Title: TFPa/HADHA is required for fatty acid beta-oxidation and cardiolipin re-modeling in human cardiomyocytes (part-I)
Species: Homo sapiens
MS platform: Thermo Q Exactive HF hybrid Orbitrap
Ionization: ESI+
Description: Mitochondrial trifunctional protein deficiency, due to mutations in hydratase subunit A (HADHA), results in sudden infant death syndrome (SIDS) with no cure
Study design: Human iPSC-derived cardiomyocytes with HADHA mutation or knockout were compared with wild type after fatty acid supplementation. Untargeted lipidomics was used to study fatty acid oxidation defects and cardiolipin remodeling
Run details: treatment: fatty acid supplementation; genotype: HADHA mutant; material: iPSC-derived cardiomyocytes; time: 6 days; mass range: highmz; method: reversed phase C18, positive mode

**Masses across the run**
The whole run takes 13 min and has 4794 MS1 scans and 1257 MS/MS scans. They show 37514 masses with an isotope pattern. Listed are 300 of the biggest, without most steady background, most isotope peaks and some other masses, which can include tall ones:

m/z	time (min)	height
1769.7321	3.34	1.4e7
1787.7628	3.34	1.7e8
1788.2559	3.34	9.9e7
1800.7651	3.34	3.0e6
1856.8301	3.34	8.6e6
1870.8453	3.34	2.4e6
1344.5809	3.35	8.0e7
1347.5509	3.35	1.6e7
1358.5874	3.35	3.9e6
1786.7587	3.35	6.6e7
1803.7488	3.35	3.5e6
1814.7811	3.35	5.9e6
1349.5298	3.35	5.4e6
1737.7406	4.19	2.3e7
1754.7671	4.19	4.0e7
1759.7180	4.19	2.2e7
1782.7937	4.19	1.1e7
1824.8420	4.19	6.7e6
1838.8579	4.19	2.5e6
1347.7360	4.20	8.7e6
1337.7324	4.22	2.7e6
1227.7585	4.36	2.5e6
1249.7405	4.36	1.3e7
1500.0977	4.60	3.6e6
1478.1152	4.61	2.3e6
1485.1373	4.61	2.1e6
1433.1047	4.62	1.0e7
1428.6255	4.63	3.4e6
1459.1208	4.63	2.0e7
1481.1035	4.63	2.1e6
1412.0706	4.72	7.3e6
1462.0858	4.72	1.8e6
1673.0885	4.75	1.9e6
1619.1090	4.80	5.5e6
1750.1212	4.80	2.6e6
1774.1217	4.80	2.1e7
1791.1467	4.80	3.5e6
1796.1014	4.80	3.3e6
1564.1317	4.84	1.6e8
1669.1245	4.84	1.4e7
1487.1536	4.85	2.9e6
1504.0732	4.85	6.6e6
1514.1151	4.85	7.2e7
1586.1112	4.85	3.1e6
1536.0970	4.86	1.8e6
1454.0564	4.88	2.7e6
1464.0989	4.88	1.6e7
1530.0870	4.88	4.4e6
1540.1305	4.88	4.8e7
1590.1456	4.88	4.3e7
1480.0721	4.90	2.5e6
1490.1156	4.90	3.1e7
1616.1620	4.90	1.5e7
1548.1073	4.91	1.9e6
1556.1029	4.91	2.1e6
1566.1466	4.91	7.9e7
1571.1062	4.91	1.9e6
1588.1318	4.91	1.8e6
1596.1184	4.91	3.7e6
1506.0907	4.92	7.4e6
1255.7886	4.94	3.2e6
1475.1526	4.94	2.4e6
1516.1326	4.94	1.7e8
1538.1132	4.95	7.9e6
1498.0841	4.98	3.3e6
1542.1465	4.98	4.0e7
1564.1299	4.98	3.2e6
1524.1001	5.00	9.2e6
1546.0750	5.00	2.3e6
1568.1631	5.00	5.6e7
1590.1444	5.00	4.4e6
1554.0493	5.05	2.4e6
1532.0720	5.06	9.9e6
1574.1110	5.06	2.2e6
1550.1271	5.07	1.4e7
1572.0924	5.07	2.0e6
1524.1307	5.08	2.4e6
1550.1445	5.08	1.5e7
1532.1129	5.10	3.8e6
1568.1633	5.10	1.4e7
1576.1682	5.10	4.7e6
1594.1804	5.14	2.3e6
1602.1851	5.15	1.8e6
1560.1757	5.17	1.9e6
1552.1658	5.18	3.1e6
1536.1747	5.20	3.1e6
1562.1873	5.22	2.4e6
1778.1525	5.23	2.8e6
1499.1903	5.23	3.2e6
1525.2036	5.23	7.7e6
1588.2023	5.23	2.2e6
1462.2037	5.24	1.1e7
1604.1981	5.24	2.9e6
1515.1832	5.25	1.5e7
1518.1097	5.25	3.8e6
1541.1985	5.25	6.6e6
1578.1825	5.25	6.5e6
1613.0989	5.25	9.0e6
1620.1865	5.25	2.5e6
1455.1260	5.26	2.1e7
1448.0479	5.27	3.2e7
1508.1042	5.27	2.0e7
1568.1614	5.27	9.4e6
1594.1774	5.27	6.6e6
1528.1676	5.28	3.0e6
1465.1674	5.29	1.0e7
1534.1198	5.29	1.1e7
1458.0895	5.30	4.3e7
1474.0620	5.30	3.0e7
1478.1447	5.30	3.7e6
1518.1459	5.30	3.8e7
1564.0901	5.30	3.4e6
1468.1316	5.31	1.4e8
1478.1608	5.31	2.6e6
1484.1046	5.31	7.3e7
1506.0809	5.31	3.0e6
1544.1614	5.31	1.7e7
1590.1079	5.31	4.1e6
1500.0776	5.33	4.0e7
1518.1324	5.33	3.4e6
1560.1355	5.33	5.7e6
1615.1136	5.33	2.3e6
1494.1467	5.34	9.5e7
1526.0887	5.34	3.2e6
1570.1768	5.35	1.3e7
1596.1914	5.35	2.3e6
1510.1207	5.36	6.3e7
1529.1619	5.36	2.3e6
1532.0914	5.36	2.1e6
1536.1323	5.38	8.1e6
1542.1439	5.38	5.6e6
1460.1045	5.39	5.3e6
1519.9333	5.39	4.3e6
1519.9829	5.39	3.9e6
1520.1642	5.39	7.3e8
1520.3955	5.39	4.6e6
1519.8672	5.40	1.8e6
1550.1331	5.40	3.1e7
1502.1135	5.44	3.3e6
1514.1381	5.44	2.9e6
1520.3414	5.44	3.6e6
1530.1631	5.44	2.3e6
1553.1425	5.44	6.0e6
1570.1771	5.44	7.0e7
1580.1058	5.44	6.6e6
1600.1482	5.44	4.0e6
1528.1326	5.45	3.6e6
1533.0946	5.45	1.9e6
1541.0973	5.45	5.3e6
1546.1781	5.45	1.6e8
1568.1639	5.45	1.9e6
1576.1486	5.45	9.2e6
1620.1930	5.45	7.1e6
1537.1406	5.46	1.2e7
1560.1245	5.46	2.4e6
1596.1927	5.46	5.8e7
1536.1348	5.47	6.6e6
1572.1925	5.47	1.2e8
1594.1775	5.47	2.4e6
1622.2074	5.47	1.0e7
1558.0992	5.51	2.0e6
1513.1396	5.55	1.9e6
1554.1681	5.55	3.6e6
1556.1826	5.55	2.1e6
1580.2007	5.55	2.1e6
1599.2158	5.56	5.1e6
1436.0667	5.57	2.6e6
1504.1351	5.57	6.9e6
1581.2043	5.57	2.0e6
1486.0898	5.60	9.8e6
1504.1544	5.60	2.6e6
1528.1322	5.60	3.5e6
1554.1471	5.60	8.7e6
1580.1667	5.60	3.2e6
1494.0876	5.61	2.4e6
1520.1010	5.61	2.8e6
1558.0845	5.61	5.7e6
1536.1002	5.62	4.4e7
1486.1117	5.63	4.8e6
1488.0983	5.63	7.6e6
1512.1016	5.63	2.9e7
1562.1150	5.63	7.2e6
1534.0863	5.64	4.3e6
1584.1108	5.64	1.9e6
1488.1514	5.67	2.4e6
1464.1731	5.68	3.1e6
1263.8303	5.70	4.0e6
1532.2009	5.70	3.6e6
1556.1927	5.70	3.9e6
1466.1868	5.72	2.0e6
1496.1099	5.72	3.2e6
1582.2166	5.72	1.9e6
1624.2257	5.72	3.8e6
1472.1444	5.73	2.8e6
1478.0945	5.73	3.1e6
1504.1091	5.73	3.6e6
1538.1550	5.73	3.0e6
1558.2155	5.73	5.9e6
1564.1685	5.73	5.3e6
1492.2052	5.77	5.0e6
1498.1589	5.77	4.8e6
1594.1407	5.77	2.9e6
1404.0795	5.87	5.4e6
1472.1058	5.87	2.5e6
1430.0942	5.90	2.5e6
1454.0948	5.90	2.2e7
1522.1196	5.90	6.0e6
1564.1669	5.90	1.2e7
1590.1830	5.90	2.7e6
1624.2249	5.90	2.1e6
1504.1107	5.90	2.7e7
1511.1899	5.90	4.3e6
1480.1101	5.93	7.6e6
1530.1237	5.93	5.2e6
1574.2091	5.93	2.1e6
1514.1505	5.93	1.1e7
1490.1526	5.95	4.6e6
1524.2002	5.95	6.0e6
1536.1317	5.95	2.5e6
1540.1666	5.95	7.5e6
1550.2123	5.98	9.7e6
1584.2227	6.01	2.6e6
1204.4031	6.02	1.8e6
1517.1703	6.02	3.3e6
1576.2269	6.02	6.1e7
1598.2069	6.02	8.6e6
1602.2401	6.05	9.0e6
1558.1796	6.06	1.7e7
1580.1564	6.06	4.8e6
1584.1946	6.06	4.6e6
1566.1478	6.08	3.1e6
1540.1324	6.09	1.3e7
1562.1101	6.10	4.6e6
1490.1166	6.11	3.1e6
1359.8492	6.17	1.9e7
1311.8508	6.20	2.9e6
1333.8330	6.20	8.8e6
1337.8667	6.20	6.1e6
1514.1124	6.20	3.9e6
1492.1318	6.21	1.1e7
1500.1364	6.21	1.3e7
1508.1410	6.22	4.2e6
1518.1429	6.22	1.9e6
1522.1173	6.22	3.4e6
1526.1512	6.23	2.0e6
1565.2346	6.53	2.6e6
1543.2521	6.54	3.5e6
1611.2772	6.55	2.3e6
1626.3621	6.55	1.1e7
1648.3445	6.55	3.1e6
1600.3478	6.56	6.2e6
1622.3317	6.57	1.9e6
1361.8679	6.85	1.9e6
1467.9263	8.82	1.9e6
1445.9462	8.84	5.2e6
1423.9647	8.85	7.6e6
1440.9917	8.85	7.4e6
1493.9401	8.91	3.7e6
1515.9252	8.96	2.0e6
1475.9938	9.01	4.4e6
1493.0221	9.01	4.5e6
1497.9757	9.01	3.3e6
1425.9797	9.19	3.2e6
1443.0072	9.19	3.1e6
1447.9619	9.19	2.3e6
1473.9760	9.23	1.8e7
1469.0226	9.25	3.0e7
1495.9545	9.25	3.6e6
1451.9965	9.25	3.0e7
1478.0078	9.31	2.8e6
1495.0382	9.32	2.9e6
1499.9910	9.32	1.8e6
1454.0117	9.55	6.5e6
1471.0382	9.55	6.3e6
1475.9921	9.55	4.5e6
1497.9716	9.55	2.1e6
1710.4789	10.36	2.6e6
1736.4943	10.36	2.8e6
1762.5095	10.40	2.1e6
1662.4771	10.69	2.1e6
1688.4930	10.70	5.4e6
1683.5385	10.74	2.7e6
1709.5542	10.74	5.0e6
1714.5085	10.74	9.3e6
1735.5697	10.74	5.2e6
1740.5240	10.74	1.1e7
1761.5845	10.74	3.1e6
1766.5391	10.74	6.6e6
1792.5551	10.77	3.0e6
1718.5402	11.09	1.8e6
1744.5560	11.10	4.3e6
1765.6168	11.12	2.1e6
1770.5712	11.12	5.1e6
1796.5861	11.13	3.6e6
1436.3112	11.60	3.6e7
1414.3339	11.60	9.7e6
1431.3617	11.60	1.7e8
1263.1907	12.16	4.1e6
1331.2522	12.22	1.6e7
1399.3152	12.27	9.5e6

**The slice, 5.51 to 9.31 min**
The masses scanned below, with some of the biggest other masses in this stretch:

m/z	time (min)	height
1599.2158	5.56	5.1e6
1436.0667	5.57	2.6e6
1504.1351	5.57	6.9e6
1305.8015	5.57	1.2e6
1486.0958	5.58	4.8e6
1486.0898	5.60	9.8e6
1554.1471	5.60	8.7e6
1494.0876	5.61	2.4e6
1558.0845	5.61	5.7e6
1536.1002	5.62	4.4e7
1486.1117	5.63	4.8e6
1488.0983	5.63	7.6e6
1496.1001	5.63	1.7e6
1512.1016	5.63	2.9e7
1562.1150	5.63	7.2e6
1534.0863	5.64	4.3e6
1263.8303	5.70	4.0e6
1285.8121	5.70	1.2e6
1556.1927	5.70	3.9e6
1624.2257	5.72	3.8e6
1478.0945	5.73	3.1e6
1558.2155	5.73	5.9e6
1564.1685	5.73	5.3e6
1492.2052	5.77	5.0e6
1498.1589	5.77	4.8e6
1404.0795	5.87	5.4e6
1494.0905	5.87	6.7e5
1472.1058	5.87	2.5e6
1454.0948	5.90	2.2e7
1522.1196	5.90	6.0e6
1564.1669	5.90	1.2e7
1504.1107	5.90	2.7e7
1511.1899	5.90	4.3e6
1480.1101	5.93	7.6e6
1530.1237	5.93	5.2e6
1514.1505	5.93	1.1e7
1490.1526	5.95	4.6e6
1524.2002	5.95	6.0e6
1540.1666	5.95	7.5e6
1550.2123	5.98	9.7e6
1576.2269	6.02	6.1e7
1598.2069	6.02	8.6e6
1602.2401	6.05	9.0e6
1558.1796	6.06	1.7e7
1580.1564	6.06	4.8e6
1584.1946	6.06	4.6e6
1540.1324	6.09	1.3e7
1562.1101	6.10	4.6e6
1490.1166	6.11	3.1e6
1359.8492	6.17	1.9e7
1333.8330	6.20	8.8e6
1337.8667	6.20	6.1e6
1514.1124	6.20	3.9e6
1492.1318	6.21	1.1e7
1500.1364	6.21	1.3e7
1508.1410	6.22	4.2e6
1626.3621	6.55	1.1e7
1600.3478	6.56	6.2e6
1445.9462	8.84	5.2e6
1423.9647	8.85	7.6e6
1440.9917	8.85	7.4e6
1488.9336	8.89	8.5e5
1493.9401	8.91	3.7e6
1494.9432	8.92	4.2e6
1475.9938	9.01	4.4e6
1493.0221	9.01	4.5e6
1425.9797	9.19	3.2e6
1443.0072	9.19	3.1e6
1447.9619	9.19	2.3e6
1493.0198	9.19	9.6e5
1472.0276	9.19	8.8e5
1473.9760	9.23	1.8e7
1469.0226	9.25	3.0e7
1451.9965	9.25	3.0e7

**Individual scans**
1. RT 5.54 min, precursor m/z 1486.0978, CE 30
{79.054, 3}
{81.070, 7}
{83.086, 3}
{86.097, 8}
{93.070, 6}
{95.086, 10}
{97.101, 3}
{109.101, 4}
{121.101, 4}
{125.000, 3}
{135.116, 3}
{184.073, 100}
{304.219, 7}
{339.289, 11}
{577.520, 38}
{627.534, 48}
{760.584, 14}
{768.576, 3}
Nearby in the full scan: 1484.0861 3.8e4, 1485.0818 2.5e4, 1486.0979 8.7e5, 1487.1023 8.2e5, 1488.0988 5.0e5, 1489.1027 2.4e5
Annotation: Low-mass fragments fit 95.086 C7H11+, 93.070 C7H9+, 86.097 C5H12N+, 81.070 C6H9+.

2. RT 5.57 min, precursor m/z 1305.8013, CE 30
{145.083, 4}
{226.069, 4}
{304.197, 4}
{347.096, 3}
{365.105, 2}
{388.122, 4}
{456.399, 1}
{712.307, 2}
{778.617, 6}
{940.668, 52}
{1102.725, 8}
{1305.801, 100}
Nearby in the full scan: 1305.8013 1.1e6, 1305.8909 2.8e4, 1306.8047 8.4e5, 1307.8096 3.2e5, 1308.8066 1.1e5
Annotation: Tentatively CCCCCCCCCCCCCC=CC(O)C(COC1OC(CO)C(OC2OC(CO)C(O)C(OC3OC(CO)C(O)C(OC4OC(CO)C(O)C(O)C4O)C3NC(C)=O)C2O)C(O)C1O)NC(=O)CCCCCCCCCCCCCCCCCCC or a related isomer (C64H118N2O23, [M+Na]+).
Annotated peaks: 226.069 = C8H13NNaO5+; 1305.801 = precursor

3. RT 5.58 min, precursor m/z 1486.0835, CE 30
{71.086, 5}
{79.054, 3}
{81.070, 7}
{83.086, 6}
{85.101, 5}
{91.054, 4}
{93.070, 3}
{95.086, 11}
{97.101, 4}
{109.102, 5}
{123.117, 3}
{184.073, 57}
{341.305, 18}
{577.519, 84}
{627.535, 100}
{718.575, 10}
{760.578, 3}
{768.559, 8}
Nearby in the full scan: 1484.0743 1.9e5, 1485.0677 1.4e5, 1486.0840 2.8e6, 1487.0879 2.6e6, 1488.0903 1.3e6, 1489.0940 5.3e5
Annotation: Low-mass fragments fit 109.102 C8H13+, 95.086 C7H11+, 83.086 C6H11+, 81.070 C6H9+.

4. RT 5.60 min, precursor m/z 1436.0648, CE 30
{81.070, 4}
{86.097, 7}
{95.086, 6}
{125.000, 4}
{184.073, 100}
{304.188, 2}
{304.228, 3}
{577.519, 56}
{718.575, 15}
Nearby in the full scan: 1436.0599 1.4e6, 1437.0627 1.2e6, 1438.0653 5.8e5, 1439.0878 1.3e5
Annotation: Low-mass fragments fit 95.086 C7H11+, 86.097 C5H12N+.

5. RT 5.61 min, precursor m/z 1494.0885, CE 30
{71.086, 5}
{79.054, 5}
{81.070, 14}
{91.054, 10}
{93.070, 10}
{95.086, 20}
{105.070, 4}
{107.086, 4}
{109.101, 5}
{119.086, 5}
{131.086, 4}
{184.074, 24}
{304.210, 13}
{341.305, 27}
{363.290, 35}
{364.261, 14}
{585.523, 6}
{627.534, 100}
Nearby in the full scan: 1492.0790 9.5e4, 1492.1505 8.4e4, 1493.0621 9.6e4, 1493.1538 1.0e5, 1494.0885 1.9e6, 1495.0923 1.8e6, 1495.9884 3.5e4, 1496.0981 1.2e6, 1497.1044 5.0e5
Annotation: Low-mass fragments fit 95.086 C7H11+, 93.070 C7H9+, 91.054 C7H7+, 81.070 C6H9+.

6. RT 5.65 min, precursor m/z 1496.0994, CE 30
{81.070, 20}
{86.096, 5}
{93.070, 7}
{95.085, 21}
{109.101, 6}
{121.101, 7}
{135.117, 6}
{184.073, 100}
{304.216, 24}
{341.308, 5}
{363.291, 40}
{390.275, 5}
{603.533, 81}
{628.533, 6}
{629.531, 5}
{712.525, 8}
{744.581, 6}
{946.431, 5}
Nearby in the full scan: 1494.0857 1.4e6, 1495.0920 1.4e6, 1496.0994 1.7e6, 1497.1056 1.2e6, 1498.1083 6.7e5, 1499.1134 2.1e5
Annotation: Low-mass fragments fit 135.117 C10H15+, 121.101 C9H13+, 109.101 C8H13+, 95.085 C7H11+, 93.070 C7H9+, 81.070 C6H9+.

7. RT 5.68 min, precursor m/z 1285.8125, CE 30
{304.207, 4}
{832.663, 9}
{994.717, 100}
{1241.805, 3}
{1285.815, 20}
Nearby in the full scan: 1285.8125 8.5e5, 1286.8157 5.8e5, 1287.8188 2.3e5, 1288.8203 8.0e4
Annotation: C65H118N2NaO21+; most likely C65H118N2O21 as [M+Na]+. No structure assigned.
Ranked candidates for C65H118N2O21 [M+Na]+: GM3 d18:1/24:1, CCCCCCCCC=CCCCCCCCCCCCCCC(=O)NC(COC1OC(CO)C(OC2OC(CO)C(O)C(OC3(C(=O)O)CC(O)C(NC(C)=O)C(C(O)C(O)CO)O3)C2O)C(O)C1O)C(O)C=CCCCCCCCCCCCCC, p=19%; CCCCCC=CC=CCCCCCCCCCCCCC(=O)NC(COC1OC(CO)C(OC2OC(CO)C(O)C(OC3(C(=O)O)CC(O)C(NC(C)=O)C(C(O)C(O)CO)O3)C2O)C(O)C1O)C(O)CCCCCCCCCCCCCCCCC, p=6%; CCCCCCC=CCCCCCCCCCC(=O)NC(COC1OC(CO)C(OC2OC(CO)C(O)C(OC3(C(=O)O)CC(O)C(NC(C)=O)C(C(O)C(O)CO)O3)C2O)C(O)C1O)C(O)C=CCCCCCCCCCCCCCCCCCCC, p=5%; not listed, p=70%

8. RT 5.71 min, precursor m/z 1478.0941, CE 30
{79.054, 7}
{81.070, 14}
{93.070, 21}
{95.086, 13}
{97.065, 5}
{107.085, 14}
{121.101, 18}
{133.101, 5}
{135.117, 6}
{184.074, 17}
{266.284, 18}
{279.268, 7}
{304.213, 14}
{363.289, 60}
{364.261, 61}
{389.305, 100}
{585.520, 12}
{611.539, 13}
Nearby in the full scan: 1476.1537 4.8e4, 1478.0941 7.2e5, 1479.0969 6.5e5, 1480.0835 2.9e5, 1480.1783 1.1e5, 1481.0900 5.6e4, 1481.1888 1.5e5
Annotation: Low-mass fragments fit 135.117 C10H15+, 121.101 C9H13+, 107.085 C8H11+, 95.086 C7H11+, 93.070 C7H9+, 81.070 C6H9+, 79.054 C6H7+.

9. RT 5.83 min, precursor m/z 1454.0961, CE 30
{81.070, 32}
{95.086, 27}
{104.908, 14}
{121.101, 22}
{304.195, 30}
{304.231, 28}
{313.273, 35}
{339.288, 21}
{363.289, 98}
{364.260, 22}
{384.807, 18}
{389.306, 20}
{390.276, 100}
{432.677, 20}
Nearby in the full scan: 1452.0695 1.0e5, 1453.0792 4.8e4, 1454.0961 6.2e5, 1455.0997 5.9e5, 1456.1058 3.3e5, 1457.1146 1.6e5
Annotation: Low-mass fragments fit 121.101 C9H13+, 95.086 C7H11+, 81.070 C6H9+.

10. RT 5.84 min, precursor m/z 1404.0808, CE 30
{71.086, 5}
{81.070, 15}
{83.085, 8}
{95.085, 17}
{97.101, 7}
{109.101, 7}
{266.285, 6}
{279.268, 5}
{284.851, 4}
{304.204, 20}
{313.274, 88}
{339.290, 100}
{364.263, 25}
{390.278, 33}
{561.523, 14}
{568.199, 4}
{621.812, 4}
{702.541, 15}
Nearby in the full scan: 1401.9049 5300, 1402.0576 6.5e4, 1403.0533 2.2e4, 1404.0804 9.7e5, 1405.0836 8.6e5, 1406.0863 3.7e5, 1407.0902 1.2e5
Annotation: Low-mass fragments fit 109.101 C8H13+, 97.101 C7H13+, 95.085 C7H11+, 83.085 C6H11+, 81.070 C6H9+.

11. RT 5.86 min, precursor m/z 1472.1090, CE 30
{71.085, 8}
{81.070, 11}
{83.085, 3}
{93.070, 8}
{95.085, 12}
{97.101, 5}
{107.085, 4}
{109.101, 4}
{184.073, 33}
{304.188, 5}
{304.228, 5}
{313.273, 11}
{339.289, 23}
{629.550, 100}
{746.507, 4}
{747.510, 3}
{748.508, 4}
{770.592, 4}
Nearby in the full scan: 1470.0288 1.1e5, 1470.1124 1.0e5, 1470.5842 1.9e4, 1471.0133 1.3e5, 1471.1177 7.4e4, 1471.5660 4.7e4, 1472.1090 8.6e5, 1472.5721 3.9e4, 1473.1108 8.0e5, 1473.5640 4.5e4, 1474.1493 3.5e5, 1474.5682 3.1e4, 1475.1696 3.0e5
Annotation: Low-mass fragments fit 95.085 C7H11+, 93.070 C7H9+, 81.070 C6H9+, 71.085 C5H11+.

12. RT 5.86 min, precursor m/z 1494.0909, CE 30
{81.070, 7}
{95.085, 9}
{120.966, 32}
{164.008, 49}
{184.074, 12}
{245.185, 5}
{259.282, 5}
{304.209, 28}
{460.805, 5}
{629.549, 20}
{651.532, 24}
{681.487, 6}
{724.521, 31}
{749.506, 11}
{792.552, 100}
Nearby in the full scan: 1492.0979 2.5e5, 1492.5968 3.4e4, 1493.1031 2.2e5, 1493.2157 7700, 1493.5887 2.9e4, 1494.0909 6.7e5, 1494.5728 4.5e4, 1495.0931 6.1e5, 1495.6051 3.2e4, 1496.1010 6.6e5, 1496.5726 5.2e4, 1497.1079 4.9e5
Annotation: Low-mass fragments fit 95.085 C7H11+, 81.070 C6H9+.

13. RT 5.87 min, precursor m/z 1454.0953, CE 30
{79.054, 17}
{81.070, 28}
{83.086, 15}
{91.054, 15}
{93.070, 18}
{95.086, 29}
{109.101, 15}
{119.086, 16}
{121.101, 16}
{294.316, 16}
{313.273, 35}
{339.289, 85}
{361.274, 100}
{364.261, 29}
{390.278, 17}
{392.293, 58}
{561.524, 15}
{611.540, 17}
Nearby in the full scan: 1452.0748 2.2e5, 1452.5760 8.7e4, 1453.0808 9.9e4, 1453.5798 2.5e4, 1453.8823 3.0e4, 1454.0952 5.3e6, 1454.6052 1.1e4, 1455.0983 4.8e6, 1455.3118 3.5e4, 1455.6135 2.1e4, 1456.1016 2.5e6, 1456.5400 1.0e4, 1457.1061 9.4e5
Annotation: Low-mass fragments fit 121.101 C9H13+, 119.086 C9H11+, 109.101 C8H13+, 95.086 C7H11+, 93.070 C7H9+, 91.054 C7H7+, 83.086 C6H11+, 81.070 C6H9+, 79.054 C6H7+. Often a marker: 91.054 (benzyl or tropylium); isomers are possible.

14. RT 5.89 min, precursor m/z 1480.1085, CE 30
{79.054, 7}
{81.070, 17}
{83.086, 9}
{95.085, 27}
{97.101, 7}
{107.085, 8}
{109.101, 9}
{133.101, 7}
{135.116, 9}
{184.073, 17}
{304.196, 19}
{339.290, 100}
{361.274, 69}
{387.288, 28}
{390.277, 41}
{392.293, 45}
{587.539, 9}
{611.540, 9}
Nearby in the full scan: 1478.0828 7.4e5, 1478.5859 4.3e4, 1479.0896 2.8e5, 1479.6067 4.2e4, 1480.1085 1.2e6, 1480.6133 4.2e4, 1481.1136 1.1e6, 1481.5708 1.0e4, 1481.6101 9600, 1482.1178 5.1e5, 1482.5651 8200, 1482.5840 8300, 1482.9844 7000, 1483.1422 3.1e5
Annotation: Low-mass fragments fit 135.116 C10H15+, 133.101 C10H13+, 109.101 C8H13+, 107.085 C8H11+, 97.101 C7H13+, 95.085 C7H11+, 83.086 C6H11+, 81.070 C6H9+, 79.054 C6H7+.

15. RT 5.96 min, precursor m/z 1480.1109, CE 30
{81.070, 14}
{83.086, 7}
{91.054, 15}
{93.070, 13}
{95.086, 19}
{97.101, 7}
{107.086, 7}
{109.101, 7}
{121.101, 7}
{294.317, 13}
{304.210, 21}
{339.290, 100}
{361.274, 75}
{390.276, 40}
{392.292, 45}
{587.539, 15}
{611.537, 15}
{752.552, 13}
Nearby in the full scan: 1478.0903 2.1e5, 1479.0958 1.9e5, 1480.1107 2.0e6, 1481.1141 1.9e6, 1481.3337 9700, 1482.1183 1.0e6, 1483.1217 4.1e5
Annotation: Low-mass fragments fit 121.101 C9H13+, 109.101 C8H13+, 107.086 C8H11+, 97.101 C7H13+, 95.086 C7H11+, 93.070 C7H9+, 91.054 C7H7+, 83.086 C6H11+, 81.070 C6H9+.

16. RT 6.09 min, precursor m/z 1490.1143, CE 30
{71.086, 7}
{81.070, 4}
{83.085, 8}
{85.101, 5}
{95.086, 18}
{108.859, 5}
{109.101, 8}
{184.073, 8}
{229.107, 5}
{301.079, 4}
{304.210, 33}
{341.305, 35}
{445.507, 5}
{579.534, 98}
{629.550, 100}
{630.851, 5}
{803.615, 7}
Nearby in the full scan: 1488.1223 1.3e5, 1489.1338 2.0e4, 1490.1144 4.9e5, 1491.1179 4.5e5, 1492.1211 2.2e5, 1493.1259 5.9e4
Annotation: Low-mass fragments fit 109.101 C8H13+, 95.086 C7H11+, 85.101 C6H13+, 83.085 C6H11+, 71.086 C5H11+.

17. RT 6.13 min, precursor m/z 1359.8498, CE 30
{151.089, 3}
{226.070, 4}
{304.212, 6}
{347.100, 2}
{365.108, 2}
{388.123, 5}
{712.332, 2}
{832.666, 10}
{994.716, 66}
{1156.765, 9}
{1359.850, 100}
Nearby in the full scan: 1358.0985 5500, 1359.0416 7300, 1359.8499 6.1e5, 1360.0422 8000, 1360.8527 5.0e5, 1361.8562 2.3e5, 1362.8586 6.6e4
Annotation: Tentatively CCCCCCCCC=CCCCCCCCCCCCCCC(=O)NC(COC1OC(CO)C(OC2OC(CO)C(O)C(OC3OC(CO)C(O)C(OC4OC(CO)C(O)C(O)C4O)C3NC(C)=O)C2O)C(O)C1O)C(O)C=CCCCCCCCCCCCCC or a related isomer (C68H124N2O23, [M+Na]+). Class: Sphingolipids.
Annotated peaks: 226.070 = C8H13NNaO5+; 304.212 = C15H30NO5+; 388.123 = C16H22NO10+; 1359.850 = precursor

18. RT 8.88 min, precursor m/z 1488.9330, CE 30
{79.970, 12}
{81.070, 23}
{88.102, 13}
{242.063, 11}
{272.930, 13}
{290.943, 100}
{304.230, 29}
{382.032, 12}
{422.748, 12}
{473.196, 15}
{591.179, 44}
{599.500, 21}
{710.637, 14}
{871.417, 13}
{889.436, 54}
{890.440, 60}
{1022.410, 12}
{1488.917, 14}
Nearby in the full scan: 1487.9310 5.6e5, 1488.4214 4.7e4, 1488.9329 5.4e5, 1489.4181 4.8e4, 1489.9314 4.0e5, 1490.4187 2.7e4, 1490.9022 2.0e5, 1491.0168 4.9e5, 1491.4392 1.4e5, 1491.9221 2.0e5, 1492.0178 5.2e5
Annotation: Low-mass fragments fit 81.070 C6H9+.

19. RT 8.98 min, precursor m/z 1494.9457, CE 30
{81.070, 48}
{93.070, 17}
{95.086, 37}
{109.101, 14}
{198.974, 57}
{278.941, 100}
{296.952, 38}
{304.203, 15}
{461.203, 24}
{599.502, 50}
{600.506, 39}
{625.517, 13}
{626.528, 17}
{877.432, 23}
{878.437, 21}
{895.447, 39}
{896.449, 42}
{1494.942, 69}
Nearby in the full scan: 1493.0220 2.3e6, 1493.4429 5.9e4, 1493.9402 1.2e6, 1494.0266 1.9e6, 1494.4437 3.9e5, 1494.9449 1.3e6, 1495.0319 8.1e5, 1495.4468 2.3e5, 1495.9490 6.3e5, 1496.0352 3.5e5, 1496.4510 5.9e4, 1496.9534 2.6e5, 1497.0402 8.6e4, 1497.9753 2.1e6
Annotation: Low-mass fragments fit 109.101 C8H13+, 95.086 C7H11+, 93.070 C7H9+, 81.070 C6H9+.

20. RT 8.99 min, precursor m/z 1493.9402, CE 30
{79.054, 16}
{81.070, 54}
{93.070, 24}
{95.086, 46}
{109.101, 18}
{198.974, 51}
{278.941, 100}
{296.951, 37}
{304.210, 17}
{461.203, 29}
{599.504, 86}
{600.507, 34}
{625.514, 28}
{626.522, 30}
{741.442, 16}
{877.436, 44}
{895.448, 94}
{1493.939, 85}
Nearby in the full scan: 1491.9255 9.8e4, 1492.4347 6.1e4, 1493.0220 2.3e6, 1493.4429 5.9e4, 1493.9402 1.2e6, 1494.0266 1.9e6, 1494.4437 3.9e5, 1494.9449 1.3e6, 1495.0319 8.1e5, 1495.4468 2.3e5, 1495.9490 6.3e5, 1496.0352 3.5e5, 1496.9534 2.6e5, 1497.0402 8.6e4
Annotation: Low-mass fragments fit 109.101 C8H13+, 95.086 C7H11+, 93.070 C7H9+, 81.070 C6H9+, 79.054 C6H7+. The spectrum may be mixed.

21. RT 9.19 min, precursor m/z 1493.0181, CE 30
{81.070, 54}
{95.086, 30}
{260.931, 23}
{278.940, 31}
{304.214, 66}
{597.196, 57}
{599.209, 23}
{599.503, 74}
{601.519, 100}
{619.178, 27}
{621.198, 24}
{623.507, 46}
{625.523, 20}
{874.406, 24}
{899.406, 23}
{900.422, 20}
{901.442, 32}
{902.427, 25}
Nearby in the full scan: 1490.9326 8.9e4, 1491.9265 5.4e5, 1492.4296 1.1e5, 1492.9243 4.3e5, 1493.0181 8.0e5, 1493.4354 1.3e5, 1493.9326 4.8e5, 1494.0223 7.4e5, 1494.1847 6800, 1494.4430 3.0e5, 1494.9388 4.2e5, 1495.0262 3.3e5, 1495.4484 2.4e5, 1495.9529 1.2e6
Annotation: Tentative composition C83H148NO17P2+. A better scan would help confirm this. Some main peaks are unassigned, so the spectrum may be mixed.

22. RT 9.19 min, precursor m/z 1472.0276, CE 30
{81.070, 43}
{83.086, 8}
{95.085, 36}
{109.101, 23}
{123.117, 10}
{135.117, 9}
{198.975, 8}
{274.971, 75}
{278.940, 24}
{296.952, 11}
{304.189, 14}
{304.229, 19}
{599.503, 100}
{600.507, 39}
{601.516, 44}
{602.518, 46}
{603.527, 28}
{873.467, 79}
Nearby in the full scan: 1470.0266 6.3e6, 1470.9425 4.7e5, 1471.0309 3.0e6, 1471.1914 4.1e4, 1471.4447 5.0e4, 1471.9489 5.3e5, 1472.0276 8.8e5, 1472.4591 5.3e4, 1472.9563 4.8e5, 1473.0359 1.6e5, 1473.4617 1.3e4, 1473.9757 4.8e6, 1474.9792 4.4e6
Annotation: Low-mass fragments fit 135.117 C10H15+, 123.117 C9H15+, 109.101 C8H13+, 95.085 C7H11+, 83.086 C6H11+, 81.070 C6H9+.

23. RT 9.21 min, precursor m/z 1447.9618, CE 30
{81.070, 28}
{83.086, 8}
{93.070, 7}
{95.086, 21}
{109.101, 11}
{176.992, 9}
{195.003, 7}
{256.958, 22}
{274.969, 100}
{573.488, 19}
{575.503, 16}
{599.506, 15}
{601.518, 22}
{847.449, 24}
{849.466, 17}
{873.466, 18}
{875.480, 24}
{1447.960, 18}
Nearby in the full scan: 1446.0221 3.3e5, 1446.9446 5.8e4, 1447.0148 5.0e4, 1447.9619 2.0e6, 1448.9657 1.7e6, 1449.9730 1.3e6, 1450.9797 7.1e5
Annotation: Tentative composition C79H142NaO17P2+.
Annotated peaks: 81.070 = C6H9+; 83.086 = C6H11+; 93.070 = C7H9+; 95.086 = C7H11+; 109.101 = C8H13+; 176.992 = C3H7NaO5P+; 195.003 = C3H9NaO6P+; 256.958 = C3H8NaO8P2+; 274.969 = C3H10NaO9P2+; 1447.960 = precursor

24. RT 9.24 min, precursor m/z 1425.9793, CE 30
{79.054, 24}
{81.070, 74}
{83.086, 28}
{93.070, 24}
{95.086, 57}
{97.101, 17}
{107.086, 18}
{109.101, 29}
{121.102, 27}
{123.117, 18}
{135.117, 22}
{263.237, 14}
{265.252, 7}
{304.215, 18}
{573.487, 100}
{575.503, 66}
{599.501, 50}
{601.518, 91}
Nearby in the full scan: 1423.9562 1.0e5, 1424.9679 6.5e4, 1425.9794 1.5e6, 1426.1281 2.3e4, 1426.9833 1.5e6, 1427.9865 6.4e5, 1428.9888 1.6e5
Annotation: Elutes with scan 23, and the two masses fit one molecule, C79H142O17P2, as [M+Na]+ there and [M+H]+ here. That would make the ion C79H143O17P2+.
Annotated peaks: 79.054 = C6H7+; 81.070 = C6H9+; 83.086 = C6H11+; 93.070 = C7H9+; 95.086 = C7H11+; 97.101 = C7H13+; 107.086 = C8H11+; 109.101 = C8H13+; 121.102 = C9H13+; 123.117 = C9H15+; 135.117 = C10H15+; 263.237 = C18H31O+; 265.252 = C18H33O+

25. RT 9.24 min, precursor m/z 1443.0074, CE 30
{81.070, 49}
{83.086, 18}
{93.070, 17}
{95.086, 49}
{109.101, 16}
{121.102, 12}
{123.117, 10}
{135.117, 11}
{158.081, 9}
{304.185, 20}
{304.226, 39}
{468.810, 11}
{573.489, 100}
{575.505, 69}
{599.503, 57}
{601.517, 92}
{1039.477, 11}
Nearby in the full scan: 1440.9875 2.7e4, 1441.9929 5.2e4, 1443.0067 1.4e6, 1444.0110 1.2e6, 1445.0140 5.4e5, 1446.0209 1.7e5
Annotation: Comes out with scan 23, and the two masses fit one molecule, C79H142O17P2, as [M+Na]+ there and [M+NH4]+ here. The ion is then C79H146NO17P2+.

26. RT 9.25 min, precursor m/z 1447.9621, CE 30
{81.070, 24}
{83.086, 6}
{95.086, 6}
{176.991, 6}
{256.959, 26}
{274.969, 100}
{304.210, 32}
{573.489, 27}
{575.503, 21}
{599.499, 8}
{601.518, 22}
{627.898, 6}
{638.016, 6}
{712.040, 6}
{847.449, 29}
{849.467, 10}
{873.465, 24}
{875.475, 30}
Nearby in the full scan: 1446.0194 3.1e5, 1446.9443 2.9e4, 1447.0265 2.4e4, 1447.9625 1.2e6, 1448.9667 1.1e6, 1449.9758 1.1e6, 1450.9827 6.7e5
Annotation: Tentative composition C79H142NaO17P2+.

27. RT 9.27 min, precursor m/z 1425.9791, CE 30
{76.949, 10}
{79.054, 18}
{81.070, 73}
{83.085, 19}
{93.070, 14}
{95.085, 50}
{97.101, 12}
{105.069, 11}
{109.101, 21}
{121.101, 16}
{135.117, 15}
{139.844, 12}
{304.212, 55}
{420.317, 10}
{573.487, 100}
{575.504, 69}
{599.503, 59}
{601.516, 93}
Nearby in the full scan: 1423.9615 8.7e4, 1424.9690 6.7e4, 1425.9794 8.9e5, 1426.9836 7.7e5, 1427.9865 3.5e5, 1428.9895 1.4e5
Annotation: Elutes with scan 23, and the two masses fit one molecule, C79H142O17P2, as [M+Na]+ there and [M+H]+ here. The ion is then C79H143O17P2+.

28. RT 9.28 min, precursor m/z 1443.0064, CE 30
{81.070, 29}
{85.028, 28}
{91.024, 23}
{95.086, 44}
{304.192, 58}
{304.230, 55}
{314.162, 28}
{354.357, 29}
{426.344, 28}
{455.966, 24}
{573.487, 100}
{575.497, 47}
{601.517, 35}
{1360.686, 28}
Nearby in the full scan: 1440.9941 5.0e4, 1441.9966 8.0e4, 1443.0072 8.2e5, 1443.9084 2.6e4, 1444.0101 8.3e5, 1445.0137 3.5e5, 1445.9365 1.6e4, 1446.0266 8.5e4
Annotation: Comes out with scan 23, and the two masses fit one molecule, C79H142O17P2, as [M+Na]+ there and [M+NH4]+ here. So this ion is probably C79H146NO17P2+.

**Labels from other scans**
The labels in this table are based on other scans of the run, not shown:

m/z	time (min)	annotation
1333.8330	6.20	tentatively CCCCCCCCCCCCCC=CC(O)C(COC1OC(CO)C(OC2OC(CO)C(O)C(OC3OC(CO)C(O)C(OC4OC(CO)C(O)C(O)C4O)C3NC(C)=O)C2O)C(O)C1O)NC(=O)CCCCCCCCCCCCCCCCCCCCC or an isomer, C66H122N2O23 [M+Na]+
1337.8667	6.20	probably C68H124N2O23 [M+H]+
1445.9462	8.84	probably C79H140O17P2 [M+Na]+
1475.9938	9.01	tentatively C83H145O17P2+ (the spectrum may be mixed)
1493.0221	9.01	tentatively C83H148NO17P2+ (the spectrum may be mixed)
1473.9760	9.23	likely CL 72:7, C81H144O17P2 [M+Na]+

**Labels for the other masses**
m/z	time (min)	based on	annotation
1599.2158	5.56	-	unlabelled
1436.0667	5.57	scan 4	unlabelled
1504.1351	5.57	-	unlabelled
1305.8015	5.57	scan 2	tentatively CCCCCCCCCCCCCC=CC(O)C(COC1OC(CO)C(OC2OC(CO)C(O)C(OC3OC(CO)C(O)C(OC4OC(CO)C(O)C(O)C4O)C3NC(C)=O)C2O)C(O)C1O)NC(=O)CCCCCCCCCCCCCCCCCCC or an isomer, C64H118N2O23 [M+Na]+
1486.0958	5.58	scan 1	unlabelled
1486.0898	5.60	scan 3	unlabelled
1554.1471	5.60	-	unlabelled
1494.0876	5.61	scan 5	unlabelled
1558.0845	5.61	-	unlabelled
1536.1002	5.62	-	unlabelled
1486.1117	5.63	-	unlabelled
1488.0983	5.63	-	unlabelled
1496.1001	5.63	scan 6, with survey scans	probably an isotope peak of 1494.0876
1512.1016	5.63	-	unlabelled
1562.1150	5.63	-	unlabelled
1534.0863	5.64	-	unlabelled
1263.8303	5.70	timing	probably [M+H]+ of the molecule that gives 1285.8121 (C65H118N2O21)
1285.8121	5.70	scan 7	probably C65H118N2O21 [M+Na]+
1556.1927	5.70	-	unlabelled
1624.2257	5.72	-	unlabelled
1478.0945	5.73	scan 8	unlabelled
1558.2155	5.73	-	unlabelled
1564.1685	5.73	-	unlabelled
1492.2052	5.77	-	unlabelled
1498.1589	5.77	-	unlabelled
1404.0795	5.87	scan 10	unlabelled
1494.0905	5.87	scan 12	unlabelled
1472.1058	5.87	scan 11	unlabelled
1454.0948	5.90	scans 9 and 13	unlabelled
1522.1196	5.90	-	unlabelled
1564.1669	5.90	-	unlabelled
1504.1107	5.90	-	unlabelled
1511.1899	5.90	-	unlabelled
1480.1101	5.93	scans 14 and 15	unlabelled
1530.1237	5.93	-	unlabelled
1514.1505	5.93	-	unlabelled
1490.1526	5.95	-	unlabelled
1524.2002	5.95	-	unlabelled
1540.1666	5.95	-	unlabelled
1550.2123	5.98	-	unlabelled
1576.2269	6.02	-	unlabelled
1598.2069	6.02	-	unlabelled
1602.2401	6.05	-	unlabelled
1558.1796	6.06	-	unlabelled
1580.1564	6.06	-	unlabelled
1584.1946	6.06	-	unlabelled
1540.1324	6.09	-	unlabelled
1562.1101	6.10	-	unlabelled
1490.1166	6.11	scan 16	unlabelled
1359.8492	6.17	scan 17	tentatively CCCCCCCCC=CCCCCCCCCCCCCCC(=O)NC(COC1OC(CO)C(OC2OC(CO)C(O)C(OC3OC(CO)C(O)C(OC4OC(CO)C(O)C(O)C4O)C3NC(C)=O)C2O)C(O)C1O)C(O)C=CCCCCCCCCCCCCC or an isomer, C68H124N2O23 [M+Na]+
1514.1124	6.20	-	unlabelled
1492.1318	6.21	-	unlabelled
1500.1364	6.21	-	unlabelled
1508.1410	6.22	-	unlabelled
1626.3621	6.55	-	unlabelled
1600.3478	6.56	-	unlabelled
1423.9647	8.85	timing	probably [M+H]+ of the molecule that gives 1445.9462 (C79H140O17P2)
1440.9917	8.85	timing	probably [M+NH4]+ of the molecule that gives 1445.9462 (C79H140O17P2)
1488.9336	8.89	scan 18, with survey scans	probably an isotope peak of 1487.9321
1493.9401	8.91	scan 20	unlabelled
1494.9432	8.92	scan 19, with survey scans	probably an isotope peak of 1493.9401
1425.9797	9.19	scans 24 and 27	C79H143O17P2+, which with 1447.9619 and 1443.0072 fits [M+H]+ of C79H142O17P2
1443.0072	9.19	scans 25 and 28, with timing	probably [M+NH4]+ of the molecule that gives 1425.9797 (C79H142O17P2)
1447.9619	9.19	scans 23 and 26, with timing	probably [M+Na]+ of the molecule that gives 1425.9797 (C79H142O17P2)
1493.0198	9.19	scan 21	tentatively C83H148NO17P2+ (the spectrum may be mixed)
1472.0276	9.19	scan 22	unlabelled
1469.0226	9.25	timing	probably [M+NH4]+ of the molecule that gives 1473.9760 (likely CL 72:7)
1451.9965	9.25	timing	probably [M+H]+ of the molecule that gives 1473.9760 (likely CL 72:7)

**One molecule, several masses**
- At 5.70 min, 2 masses probably come from one molecule, C65H118N2O21: 1285.8121 [M+Na]+ and 1263.8303 [M+H]+.
- At 8.84 min, 3 masses probably come from one molecule, C79H140O17P2: 1445.9462 [M+Na]+, 1423.9647 [M+H]+ and 1440.9917 [M+NH4]+.
- At 9.19 min, 3 masses probably come from one molecule, C79H142O17P2: 1425.9797 [M+H]+, 1447.9619 [M+Na]+ and 1443.0072 [M+NH4]+.
- At 9.23 min, 3 masses probably come from one molecule, likely CL 72:7 (C81H144O17P2): 1473.9760 [M+Na]+, 1451.9965 [M+H]+ and 1469.0226 [M+NH4]+.